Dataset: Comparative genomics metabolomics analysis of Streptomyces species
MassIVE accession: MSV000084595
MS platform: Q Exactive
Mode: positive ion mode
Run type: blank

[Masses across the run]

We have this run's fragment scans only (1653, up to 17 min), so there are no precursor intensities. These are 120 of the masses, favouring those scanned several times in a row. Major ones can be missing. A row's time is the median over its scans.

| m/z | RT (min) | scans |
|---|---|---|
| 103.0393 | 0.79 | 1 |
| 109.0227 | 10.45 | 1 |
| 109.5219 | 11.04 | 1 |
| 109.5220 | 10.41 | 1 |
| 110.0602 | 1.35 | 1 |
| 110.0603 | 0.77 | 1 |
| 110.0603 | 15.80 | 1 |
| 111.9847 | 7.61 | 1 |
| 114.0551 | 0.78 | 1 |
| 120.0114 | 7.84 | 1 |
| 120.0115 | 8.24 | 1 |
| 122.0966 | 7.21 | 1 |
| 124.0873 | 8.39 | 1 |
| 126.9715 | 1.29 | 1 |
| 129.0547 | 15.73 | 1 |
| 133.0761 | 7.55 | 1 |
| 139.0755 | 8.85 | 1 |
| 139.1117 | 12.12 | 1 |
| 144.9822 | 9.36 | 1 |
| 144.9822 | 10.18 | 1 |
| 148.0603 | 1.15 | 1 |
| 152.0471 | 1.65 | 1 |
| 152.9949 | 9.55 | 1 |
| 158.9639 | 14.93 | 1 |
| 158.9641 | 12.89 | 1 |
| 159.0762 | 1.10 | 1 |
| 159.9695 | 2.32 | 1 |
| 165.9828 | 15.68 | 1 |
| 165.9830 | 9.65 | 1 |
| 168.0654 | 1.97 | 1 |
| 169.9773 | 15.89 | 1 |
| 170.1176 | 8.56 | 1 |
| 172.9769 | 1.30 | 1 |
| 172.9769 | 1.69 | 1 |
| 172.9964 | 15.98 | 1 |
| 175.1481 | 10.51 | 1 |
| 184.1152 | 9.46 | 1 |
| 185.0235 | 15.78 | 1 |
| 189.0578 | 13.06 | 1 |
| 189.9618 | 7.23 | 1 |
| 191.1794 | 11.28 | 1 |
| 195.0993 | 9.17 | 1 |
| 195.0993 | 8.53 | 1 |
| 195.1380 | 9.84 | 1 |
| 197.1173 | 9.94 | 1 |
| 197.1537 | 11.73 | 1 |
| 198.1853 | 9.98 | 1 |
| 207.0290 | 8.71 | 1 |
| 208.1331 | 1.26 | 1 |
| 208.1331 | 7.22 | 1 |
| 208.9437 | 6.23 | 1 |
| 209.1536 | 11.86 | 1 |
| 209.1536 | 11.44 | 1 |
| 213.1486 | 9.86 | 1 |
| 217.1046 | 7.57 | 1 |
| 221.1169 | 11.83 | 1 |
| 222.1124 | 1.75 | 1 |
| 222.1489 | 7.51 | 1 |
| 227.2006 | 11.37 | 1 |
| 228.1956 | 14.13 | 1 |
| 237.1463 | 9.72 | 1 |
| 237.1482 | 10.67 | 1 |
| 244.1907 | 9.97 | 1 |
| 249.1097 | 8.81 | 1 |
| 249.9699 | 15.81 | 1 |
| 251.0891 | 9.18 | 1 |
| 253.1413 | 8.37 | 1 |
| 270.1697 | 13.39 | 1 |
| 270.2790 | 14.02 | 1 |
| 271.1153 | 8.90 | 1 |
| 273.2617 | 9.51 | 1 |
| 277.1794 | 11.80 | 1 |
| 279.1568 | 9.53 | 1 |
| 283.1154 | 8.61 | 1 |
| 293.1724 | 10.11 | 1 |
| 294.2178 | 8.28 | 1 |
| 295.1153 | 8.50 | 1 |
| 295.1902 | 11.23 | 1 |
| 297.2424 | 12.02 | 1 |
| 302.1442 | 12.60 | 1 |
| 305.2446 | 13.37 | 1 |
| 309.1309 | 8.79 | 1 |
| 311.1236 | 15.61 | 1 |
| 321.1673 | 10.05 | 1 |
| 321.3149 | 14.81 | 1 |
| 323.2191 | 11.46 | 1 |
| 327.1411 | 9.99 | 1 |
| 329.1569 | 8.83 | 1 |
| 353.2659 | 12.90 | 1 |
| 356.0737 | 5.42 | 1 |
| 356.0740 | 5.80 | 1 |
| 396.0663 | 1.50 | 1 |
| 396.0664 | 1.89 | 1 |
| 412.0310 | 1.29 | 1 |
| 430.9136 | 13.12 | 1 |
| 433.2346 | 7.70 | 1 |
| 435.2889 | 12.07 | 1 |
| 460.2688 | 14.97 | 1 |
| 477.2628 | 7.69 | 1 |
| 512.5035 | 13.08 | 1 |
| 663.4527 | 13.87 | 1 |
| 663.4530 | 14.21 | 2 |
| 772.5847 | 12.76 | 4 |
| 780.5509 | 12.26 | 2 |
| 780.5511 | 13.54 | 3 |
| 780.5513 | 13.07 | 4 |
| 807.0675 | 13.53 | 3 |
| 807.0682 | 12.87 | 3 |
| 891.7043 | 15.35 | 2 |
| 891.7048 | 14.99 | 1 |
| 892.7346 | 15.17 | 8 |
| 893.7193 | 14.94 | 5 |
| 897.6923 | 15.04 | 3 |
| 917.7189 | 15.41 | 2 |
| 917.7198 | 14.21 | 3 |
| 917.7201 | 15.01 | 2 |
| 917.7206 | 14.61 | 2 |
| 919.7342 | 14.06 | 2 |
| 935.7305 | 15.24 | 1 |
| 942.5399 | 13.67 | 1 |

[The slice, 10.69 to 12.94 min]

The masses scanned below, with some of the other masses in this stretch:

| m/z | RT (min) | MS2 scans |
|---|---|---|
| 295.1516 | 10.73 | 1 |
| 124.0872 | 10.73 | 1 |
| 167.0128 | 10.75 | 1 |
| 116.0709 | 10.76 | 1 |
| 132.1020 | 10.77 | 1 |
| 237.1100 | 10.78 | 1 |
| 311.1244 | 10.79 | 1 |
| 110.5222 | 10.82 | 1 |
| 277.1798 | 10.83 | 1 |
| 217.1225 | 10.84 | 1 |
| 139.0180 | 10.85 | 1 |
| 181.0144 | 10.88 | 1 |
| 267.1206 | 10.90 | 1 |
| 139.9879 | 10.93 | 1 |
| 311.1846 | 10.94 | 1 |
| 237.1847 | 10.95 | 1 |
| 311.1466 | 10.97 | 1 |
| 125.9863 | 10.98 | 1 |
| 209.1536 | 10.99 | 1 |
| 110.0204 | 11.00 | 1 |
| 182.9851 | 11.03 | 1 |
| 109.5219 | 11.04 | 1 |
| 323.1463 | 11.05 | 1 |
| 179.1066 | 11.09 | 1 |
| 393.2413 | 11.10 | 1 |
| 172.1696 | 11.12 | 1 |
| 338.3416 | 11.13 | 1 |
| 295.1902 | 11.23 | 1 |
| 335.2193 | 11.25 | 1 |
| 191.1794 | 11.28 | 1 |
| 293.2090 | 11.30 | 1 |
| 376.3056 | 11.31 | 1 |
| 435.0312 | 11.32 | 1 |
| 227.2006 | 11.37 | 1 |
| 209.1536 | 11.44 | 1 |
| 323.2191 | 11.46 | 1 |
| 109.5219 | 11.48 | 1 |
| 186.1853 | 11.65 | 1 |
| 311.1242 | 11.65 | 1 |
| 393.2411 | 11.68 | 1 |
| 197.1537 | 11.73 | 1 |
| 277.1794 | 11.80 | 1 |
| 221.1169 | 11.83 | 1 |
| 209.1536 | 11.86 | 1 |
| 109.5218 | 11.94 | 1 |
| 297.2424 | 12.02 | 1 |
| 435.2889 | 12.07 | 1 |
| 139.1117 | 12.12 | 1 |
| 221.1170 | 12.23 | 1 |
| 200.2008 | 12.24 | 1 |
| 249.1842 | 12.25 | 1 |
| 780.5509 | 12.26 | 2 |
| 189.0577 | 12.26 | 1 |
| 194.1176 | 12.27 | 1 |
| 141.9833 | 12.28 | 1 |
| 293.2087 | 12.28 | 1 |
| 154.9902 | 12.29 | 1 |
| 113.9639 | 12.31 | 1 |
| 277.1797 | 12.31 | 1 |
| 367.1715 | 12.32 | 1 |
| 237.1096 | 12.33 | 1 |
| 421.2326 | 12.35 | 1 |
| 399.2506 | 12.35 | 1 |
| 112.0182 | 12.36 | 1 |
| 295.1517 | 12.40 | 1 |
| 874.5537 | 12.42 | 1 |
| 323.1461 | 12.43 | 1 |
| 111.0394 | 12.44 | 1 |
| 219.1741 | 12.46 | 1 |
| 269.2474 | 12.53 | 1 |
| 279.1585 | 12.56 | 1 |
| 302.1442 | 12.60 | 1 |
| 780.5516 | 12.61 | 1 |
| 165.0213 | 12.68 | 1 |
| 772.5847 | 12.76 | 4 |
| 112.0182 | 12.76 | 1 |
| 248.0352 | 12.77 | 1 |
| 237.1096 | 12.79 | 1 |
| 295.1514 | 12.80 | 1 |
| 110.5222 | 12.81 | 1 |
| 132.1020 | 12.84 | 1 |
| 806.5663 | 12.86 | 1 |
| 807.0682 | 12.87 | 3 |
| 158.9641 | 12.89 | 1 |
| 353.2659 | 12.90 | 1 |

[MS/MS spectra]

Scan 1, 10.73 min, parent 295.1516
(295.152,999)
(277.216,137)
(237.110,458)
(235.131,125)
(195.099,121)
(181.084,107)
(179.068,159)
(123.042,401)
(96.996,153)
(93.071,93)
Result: Mass differences fit C2H4O2 to 235.131. Fragments with one fitting formula: 93.071 C7H9+. Formula: undetermined. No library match.

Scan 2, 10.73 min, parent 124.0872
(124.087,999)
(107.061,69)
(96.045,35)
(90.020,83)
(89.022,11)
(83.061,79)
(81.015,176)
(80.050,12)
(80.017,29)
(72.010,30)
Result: Composition C6H10N3+; not identified further.

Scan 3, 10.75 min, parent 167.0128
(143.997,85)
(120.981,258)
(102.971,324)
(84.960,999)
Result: Likely inorganic or metal-containing ion.

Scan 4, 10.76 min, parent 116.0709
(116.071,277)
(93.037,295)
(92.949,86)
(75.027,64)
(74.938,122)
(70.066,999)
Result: [M+H]+ of C5H9NO2, probably Proline, O=C(O)C1CCCN1.
Annotated peaks: m/z 116.071 C5H10NO2+ precursor; m/z 70.066 C4H8N+ pyrrolinium (proline/pyrrolidine immonium)
Candidates for C5H9NO2 [M+H]+, with the chance of each: Proline, O=C(O)C1CCCN1 (0.80); none of these (0.20)

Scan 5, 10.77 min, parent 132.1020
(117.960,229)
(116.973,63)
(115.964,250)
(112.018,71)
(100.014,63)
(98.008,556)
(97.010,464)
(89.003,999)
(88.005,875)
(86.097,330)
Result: Ion C6H14NO2+, likely [M+H]+ of C6H13NO2; structure open. Some main peaks are unassigned, so the spectrum may be mixed.

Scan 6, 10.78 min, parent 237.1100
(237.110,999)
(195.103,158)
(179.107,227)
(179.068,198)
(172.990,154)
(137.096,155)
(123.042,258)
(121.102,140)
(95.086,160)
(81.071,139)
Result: Ion C11H18NaO4+, likely [M+Na]+ of C11H18O4; structure open.
Annotated peaks: m/z 237.110 C11H18NaO4+ precursor; m/z 195.103 C11H15O3+; m/z 179.107 C11H15O2+; m/z 179.068 C8H12NaO3+; m/z 137.096 C9H13O+; m/z 123.042 C5H8NaO2+; m/z 121.102 C9H13+; m/z 95.086 C7H11+; m/z 81.071 C6H9+

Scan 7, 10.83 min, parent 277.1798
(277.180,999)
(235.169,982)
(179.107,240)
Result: Ion C17H25O3+, likely [M+H]+ of C17H24O3; structure open.
Annotated peaks: m/z 277.180 C17H25O3+ precursor; m/z 235.169 C15H23O2+; m/z 179.107 C11H15O2+
Candidates for C17H24O3 [M+H]+, with the chance of each: (3,6-ditert-butyl-2-formylphenyl) acetate, CC(=O)Oc1c(C(C)(C)C)ccc(C(C)(C)C)c1C=O (0.09); (2,6-ditert-butyl-4-formylphenyl) acetate, CC(=O)Oc1c(C(C)(C)C)cc(C=O)cc1C(C)(C)C (0.04); CC(=O)OC=C1C=C(C(C)(C)C)C(=O)C(C(C)(C)C)=C1 (0.03); none of these (0.84)

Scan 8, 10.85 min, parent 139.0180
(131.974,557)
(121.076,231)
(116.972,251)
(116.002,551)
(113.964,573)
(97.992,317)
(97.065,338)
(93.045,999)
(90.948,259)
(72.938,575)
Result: Likely inorganic or metal-containing ion. A better scan would help confirm this.

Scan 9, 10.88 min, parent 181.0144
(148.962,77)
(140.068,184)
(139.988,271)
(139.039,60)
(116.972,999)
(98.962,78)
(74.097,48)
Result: Likely inorganic or metal-containing ion.

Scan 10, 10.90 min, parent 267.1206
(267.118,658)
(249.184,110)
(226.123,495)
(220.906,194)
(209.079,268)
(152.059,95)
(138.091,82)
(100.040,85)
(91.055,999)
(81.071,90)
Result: Fragments with one fitting formula: 100.040 C4H6NO2+, 91.055 C7H7+, 81.071 C6H9+. Often a marker: 91.055 (benzyl or tropylium); isomers are possible. Formula: undetermined. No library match.

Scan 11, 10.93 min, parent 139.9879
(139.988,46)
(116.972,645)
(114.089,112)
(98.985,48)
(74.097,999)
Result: Likely inorganic or metal-containing ion. A better scan would help confirm this.

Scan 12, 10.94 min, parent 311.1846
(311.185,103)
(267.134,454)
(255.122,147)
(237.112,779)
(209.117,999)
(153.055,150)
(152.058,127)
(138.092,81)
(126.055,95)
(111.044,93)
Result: Best ion formula, uncertain: C17H27O5+. A better scan would help confirm this.

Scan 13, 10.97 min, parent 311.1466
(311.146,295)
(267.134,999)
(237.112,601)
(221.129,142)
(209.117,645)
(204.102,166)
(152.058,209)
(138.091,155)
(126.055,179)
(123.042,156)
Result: Best ion formula, uncertain: C14H24NaO6+. This spectrum alone may not be enough to confirm it.

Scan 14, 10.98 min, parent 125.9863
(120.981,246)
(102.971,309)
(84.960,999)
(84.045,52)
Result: Probably not a sample metabolite as such: calcium adduct ion, CaC3H4NO2+.

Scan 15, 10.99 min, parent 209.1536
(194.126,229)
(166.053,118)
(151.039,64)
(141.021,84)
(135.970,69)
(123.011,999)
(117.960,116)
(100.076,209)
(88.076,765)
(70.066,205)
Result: Formula: undetermined. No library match.

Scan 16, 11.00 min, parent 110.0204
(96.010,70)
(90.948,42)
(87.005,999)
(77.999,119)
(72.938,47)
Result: Likely inorganic or metal-containing ion. A better scan would help confirm this.

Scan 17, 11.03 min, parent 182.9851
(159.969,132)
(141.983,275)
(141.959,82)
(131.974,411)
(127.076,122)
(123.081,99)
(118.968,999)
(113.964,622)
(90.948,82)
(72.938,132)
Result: Likely inorganic or metal-containing ion.

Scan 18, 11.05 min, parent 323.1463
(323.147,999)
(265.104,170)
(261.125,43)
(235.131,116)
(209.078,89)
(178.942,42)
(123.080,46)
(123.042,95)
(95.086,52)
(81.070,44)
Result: Ion C15H24NaO6+, likely [M+Na]+ of C15H24O6; structure open.

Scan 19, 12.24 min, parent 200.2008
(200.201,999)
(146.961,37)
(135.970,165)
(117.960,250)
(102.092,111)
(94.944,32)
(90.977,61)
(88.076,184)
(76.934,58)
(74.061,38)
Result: Composition C12H26NO+; not identified further. A better scan would help confirm this.

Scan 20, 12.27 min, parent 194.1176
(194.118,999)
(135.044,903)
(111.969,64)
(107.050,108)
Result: Tentatively (4-carboxyphenyl)methyl-trimethylazanium, C[N+](C)(C)Cc1ccc(C(=O)O)cc1 or a related isomer (C11H16NO2, [M]+).
Annotated peaks: m/z 194.118 C11H16NO2+ precursor; m/z 135.044 C8H7O2+; m/z 107.050 C7H7O+
Candidates for C11H16NO2 [M]+, with the chance of each: (4-carboxyphenyl)methyl-trimethylazanium, C[N+](C)(C)Cc1ccc(C(=O)O)cc1 (0.49); (3-carboxyphenyl)methyl-trimethylazanium, C[N+](C)(C)Cc1cccc(C(=O)O)c1 (0.06); none of these (0.45)

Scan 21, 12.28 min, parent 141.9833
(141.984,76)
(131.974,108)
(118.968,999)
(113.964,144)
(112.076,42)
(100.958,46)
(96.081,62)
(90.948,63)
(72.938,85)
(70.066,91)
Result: Probably not a sample metabolite as such: chromium adduct ion, CrC2H6N2O2+.

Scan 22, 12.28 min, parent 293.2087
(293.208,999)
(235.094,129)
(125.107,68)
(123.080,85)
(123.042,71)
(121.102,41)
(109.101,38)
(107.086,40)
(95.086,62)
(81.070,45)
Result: Fragments with one fitting formula: 109.101 C8H13+, 95.086 C7H11+, 81.070 C6H9+. Formula: undetermined. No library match.

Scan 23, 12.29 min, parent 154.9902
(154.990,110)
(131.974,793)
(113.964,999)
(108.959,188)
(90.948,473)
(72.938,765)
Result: Likely inorganic or metal-containing ion.

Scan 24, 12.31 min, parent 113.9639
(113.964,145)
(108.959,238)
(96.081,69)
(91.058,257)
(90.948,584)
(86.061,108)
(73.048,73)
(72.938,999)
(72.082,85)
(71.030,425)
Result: Probably not a sample metabolite as such: iron adduct ion, FeC2H4NO+.

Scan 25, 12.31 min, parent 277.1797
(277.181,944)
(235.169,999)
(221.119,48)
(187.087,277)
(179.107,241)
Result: Ion C17H25O3+, likely [M+H]+ of C17H24O3; structure open.
Annotated peaks: m/z 277.181 C17H25O3+ precursor; m/z 235.169 C15H23O2+; m/z 221.119 C13H17O3+; m/z 179.107 C11H15O2+
Candidates for C17H24O3 [M+H]+, with the chance of each: (3,6-ditert-butyl-2-formylphenyl) acetate, CC(=O)Oc1c(C(C)(C)C)ccc(C(C)(C)C)c1C=O (0.09); (2,6-ditert-butyl-4-formylphenyl) acetate, CC(=O)Oc1c(C(C)(C)C)cc(C=O)cc1C(C)(C)C (0.04); CC(=O)OC=C1C=C(C(C)(C)C)C(=O)C(C(C)(C)C)=C1 (0.03); none of these (0.84)

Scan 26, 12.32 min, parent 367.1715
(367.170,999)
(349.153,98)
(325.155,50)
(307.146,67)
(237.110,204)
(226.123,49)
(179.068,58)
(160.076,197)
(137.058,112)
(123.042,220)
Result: Formula: undetermined. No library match.

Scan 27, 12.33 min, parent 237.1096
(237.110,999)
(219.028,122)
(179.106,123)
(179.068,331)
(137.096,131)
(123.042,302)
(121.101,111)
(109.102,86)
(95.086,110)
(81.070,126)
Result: Best ion formula, uncertain: C11H18NaO4+.
Annotated peaks: m/z 237.110 C11H18NaO4+ precursor; m/z 179.068 C8H12NaO3+; m/z 137.096 C9H13O+; m/z 123.042 C5H8NaO2+; m/z 121.101 C9H13+; m/z 109.102 C8H13+; m/z 95.086 C7H11+; m/z 81.070 C6H9+
Candidates for C11H18O4 [M+Na]+, with the chance of each: diethyl 2-[(E)-but-2-en-2-yl]propanedioate, CC=C(C)C(C(=O)OCC)C(=O)OCC (0.14); CC=C(C)C(=O)OC(C)CC(=O)OCC (in silico) (0.03); none of these (0.83)

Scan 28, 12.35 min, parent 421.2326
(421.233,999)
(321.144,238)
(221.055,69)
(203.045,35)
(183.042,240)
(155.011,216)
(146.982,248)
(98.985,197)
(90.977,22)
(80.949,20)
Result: [M+Na]+ of C18H39O7P, probably Tri(butoxyethyl)phosphate, CCCCOCCOP(=O)(OCCOCCCC)OCCOCCCC. Class: Organic phosphoric acids and derivatives.
Annotated peaks: m/z 421.233 C18H39NaO7P+ precursor; m/z 221.055 C6H15NaO5P+; m/z 203.045 C6H13NaO4P+; m/z 146.982 C2H5NaO4P+
Candidates for C18H39O7P [M+Na]+, with the chance of each: Tri(butoxyethyl)phosphate, CCCCOCCOP(=O)(OCCOCCCC)OCCOCCCC (0.84); tris[2-(2-methylpropoxy)ethyl] phosphate, CC(C)COCCOP(=O)(OCCOCC(C)C)OCCOCC(C)C (0.03); none of these (0.13)

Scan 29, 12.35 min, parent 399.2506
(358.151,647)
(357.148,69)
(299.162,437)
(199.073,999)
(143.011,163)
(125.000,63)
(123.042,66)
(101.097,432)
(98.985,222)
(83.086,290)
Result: Appears at about the same time as scan 28, and together they fit one molecule, C18H39O7P, as [M+Na]+ there and [M+H]+ here. Tri(butoxyethyl)phosphate, CCCCOCCOP(=O)(OCCOCCCC)OCCOCCCC; C18H39O7P, [M+H]+. No standard was run. Class: Organic phosphoric acids and derivatives.
Annotated peaks: m/z 299.162 C12H28O6P+ from *OP(=O)(OCCOCCCC)OCCOCCCC; m/z 199.073 C6H16O5P+; m/z 143.011 C2H8O5P+; m/z 125.000 C2H6O4P+; m/z 101.097 C6H13O+ from *CCOCCCC; m/z 98.985 H4O4P+; m/z 83.086 C6H11+
Candidates for C18H39O7P [M+H]+, with the chance of each: Tri(butoxyethyl)phosphate, CCCCOCCOP(=O)(OCCOCCCC)OCCOCCCC (0.91); none of these (0.09)

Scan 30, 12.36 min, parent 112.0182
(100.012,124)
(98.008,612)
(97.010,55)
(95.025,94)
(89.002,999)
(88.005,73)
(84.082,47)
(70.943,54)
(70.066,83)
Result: Formula: undetermined. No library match.

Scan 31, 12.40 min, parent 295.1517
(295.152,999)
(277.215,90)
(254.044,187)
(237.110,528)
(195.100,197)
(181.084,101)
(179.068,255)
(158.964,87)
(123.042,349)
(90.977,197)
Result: Ion C14H24NaO5+, likely [M+Na]+ of C14H24O5; structure open. A better scan would help confirm this.
Annotated peaks: m/z 295.152 C14H24NaO5+ precursor; m/z 237.110 C11H18NaO4+; m/z 195.100 C9H16NaO3+; m/z 181.084 C8H14NaO3+; m/z 179.068 C8H12NaO3+; m/z 123.042 C5H8NaO2+

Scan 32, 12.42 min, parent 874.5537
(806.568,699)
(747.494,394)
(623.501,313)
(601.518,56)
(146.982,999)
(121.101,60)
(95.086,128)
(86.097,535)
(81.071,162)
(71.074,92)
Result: Fragments with one fitting formula: 121.101 C9H13+, 95.086 C7H11+, 86.097 C5H12N+, 81.071 C6H9+. Often a marker: 86.097 (leucine or isoleucine immonium); isomers are possible. Formula: undetermined. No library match.

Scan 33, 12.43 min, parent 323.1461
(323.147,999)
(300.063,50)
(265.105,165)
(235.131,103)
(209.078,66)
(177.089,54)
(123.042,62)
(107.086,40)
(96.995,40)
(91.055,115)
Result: Best ion formula, uncertain: C15H24NaO6+.
Annotated peaks: m/z 323.147 C15H24NaO6+ precursor; m/z 235.131 C12H20NaO3+; m/z 177.089 C9H14NaO2+; m/z 123.042 C5H8NaO2+; m/z 107.086 C8H11+; m/z 91.055 C7H7+

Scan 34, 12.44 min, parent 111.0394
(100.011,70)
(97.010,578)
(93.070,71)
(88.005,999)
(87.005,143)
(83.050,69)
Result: Formula: undetermined. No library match.

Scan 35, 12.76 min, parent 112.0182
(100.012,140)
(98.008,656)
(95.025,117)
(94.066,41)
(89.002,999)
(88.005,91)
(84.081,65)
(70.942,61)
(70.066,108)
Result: Formula: undetermined. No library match.

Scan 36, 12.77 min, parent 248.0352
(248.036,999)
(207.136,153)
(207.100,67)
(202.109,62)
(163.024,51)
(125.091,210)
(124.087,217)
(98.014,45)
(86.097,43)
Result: Fragments with one fitting formula: 124.087 C6H10N3+. Formula: undetermined. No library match.

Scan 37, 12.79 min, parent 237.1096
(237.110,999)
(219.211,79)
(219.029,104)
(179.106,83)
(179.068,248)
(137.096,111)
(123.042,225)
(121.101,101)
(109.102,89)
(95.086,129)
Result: Ion C11H18NaO4+, likely [M+Na]+ of C11H18O4; structure open.
Annotated peaks: m/z 237.110 C11H18NaO4+ precursor; m/z 179.068 C8H12NaO3+; m/z 137.096 C9H13O+; m/z 123.042 C5H8NaO2+; m/z 121.101 C9H13+; m/z 109.102 C8H13+; m/z 95.086 C7H11+

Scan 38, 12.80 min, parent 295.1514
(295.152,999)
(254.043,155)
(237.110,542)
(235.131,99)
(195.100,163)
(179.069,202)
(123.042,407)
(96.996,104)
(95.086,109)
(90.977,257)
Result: Best ion formula, uncertain: C14H24NaO5+.
Annotated peaks: m/z 295.152 C14H24NaO5+ precursor; m/z 237.110 C11H18NaO4+; m/z 235.131 C12H20NaO3+; m/z 195.100 C9H16NaO3+; m/z 179.069 C8H12NaO3+; m/z 123.042 C5H8NaO2+; m/z 95.086 C7H11+

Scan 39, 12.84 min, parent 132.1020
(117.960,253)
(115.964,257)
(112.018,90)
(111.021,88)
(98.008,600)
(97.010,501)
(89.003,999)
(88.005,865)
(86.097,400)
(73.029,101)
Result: Ion C6H14NO2+, likely [M+H]+ of C6H13NO2; structure open. Some main peaks are unassigned, so the spectrum may be mixed.

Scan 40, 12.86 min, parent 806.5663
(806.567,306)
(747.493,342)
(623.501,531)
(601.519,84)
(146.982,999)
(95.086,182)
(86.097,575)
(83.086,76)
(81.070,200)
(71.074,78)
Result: Ion C44H82NNaO8P+, likely [M+Na]+ of C44H82NO8P; structure open. Class: Glycerophospholipids.
Annotated peaks: m/z 806.567 C44H82NNaO8P+ precursor; m/z 601.519 C37H70NaO4+; m/z 146.982 C2H5NaO4P+; m/z 95.086 C7H11+; m/z 86.097 C5H12N+; m/z 83.086 C6H11+; m/z 81.070 C6H9+

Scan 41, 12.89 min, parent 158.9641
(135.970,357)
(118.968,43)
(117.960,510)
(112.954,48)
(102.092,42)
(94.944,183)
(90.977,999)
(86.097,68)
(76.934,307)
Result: Likely salt cluster ion.

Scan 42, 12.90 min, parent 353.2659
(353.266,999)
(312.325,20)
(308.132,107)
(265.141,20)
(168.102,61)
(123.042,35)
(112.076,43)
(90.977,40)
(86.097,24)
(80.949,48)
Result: Fragments with one fitting formula: 112.076 C6H10NO+, 86.097 C5H12N+. Often a marker: 86.097 (leucine or isoleucine immonium); isomers are possible. Formula: undetermined. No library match.

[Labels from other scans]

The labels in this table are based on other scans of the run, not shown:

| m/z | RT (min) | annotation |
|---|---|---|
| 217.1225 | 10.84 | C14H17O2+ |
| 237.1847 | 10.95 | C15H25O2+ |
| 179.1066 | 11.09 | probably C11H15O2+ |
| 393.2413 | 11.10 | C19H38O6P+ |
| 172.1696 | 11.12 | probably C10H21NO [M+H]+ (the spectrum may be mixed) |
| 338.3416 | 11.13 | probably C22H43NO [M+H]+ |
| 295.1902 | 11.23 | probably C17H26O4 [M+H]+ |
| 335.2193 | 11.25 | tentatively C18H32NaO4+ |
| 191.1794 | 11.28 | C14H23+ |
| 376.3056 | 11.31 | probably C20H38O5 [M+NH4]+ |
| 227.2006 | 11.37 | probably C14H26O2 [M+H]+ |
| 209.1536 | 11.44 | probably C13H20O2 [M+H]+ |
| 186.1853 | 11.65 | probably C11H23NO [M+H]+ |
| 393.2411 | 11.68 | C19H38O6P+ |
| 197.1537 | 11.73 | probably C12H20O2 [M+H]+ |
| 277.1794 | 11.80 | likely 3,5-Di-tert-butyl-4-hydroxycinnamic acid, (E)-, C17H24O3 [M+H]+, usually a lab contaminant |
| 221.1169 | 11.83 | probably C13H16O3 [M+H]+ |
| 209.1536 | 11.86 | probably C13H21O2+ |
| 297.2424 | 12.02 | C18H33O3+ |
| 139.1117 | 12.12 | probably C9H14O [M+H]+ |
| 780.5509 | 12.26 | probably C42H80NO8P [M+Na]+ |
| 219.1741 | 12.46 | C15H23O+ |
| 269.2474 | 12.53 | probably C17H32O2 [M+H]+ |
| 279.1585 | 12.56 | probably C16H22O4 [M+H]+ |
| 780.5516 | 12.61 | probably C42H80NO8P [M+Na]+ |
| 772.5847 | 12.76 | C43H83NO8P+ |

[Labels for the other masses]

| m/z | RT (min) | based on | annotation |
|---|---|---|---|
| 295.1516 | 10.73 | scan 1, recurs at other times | unassigned (perhaps background, or a peak's tail) |
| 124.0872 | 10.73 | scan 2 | probably C6H10N3+ |
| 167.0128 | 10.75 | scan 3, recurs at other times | probably an inorganic or metal-containing ion (perhaps background, or a peak's tail) |
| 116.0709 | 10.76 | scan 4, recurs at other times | likely Proline, C5H9NO2 [M+H]+ (perhaps background, or a peak's tail) |
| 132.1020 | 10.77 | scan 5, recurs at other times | probably C6H13NO2 [M+H]+ (the spectrum may be mixed) (perhaps background, or a peak's tail) |
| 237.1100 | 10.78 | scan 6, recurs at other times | probably C11H18O4 [M+Na]+ (perhaps background, or a peak's tail) |
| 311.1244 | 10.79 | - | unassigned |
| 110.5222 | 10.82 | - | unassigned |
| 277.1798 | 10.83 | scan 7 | probably C17H24O3 [M+H]+ |
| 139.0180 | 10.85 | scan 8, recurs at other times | probably an inorganic or metal-containing ion (perhaps background, or a peak's tail) |
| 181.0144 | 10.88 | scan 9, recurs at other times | probably an inorganic or metal-containing ion (perhaps background, or a peak's tail) |
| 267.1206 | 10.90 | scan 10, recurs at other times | unassigned (perhaps background, or a peak's tail) |
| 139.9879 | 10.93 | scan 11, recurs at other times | probably an inorganic or metal-containing ion (perhaps background, or a peak's tail) |
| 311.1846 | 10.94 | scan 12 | tentatively C17H27O5+ |
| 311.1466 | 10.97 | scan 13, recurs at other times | tentatively C14H24NaO6+ (perhaps background, or a peak's tail) |
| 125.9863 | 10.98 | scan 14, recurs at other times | probably a calcium adduct ion (perhaps background, or a peak's tail) |
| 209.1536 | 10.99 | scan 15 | unassigned |
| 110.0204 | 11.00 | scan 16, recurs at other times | probably an inorganic or metal-containing ion (perhaps background, or a peak's tail) |
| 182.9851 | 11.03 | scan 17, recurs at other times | probably an inorganic or metal-containing ion (perhaps background, or a peak's tail) |
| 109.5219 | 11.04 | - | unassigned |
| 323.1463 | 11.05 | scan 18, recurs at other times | probably C15H24O6 [M+Na]+ (perhaps background, or a peak's tail) |
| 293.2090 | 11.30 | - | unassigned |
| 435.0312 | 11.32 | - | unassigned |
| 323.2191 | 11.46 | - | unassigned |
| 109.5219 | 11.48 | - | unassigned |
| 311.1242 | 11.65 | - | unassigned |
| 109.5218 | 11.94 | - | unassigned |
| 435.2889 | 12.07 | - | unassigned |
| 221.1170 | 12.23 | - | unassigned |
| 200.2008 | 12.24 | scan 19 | probably C12H26NO+ |
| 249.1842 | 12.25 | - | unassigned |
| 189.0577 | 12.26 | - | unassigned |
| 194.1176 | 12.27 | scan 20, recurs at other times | tentatively (4-carboxyphenyl)methyl-trimethylazanium or an isomer, C11H16NO2 [M]+, usually a lab contaminant (perhaps background, or a peak's tail) |
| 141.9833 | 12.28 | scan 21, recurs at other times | probably a chromium adduct ion (perhaps background, or a peak's tail) |
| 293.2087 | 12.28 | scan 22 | unassigned |
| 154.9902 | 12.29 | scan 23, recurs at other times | probably an inorganic or metal-containing ion (perhaps background, or a peak's tail) |
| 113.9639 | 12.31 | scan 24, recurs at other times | probably an iron adduct ion (perhaps background, or a peak's tail) |
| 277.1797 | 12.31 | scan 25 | probably C17H24O3 [M+H]+ |
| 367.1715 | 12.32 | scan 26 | unassigned |
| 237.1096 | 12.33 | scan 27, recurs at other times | tentatively C11H18NaO4+ (perhaps background, or a peak's tail) |
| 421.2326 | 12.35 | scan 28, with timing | probably [M+Na]+ of the molecule that gives 399.2506 (Tri(butoxyethyl)phosphate), usually a lab contaminant |
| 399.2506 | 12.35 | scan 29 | Tri(butoxyethyl)phosphate, C18H39O7P [M+H]+, usually a lab contaminant |
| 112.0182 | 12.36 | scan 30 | unassigned |
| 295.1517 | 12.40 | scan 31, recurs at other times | probably C14H24O5 [M+Na]+ (perhaps background, or a peak's tail) |
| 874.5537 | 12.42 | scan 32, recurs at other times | unassigned (perhaps background, or a peak's tail) |
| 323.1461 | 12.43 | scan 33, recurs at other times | tentatively C15H24NaO6+ (perhaps background, or a peak's tail) |
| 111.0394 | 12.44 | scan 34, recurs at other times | unassigned (perhaps background, or a peak's tail) |
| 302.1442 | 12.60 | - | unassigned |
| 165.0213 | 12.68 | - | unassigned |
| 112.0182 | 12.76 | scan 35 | unassigned |
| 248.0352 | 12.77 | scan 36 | unassigned |
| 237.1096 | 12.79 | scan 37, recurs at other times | probably C11H18O4 [M+Na]+ (perhaps background, or a peak's tail) |
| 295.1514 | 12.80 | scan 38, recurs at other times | tentatively C14H24NaO5+ (perhaps background, or a peak's tail) |
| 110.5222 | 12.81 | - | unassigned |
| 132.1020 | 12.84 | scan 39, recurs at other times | probably C6H13NO2 [M+H]+ (the spectrum may be mixed) (perhaps background, or a peak's tail) |
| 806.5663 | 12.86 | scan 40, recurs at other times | probably C44H82NO8P [M+Na]+ (perhaps background, or a peak's tail) |
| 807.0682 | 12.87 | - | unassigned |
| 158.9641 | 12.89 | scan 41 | probably a salt cluster ion |
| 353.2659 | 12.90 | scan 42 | unassigned |

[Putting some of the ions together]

- At 12.35 min, 2 masses probably come from one molecule, Tri(butoxyethyl)phosphate (C18H39O7P), usually a lab contaminant: 399.2506 [M+H]+ and 421.2326 [M+Na]+.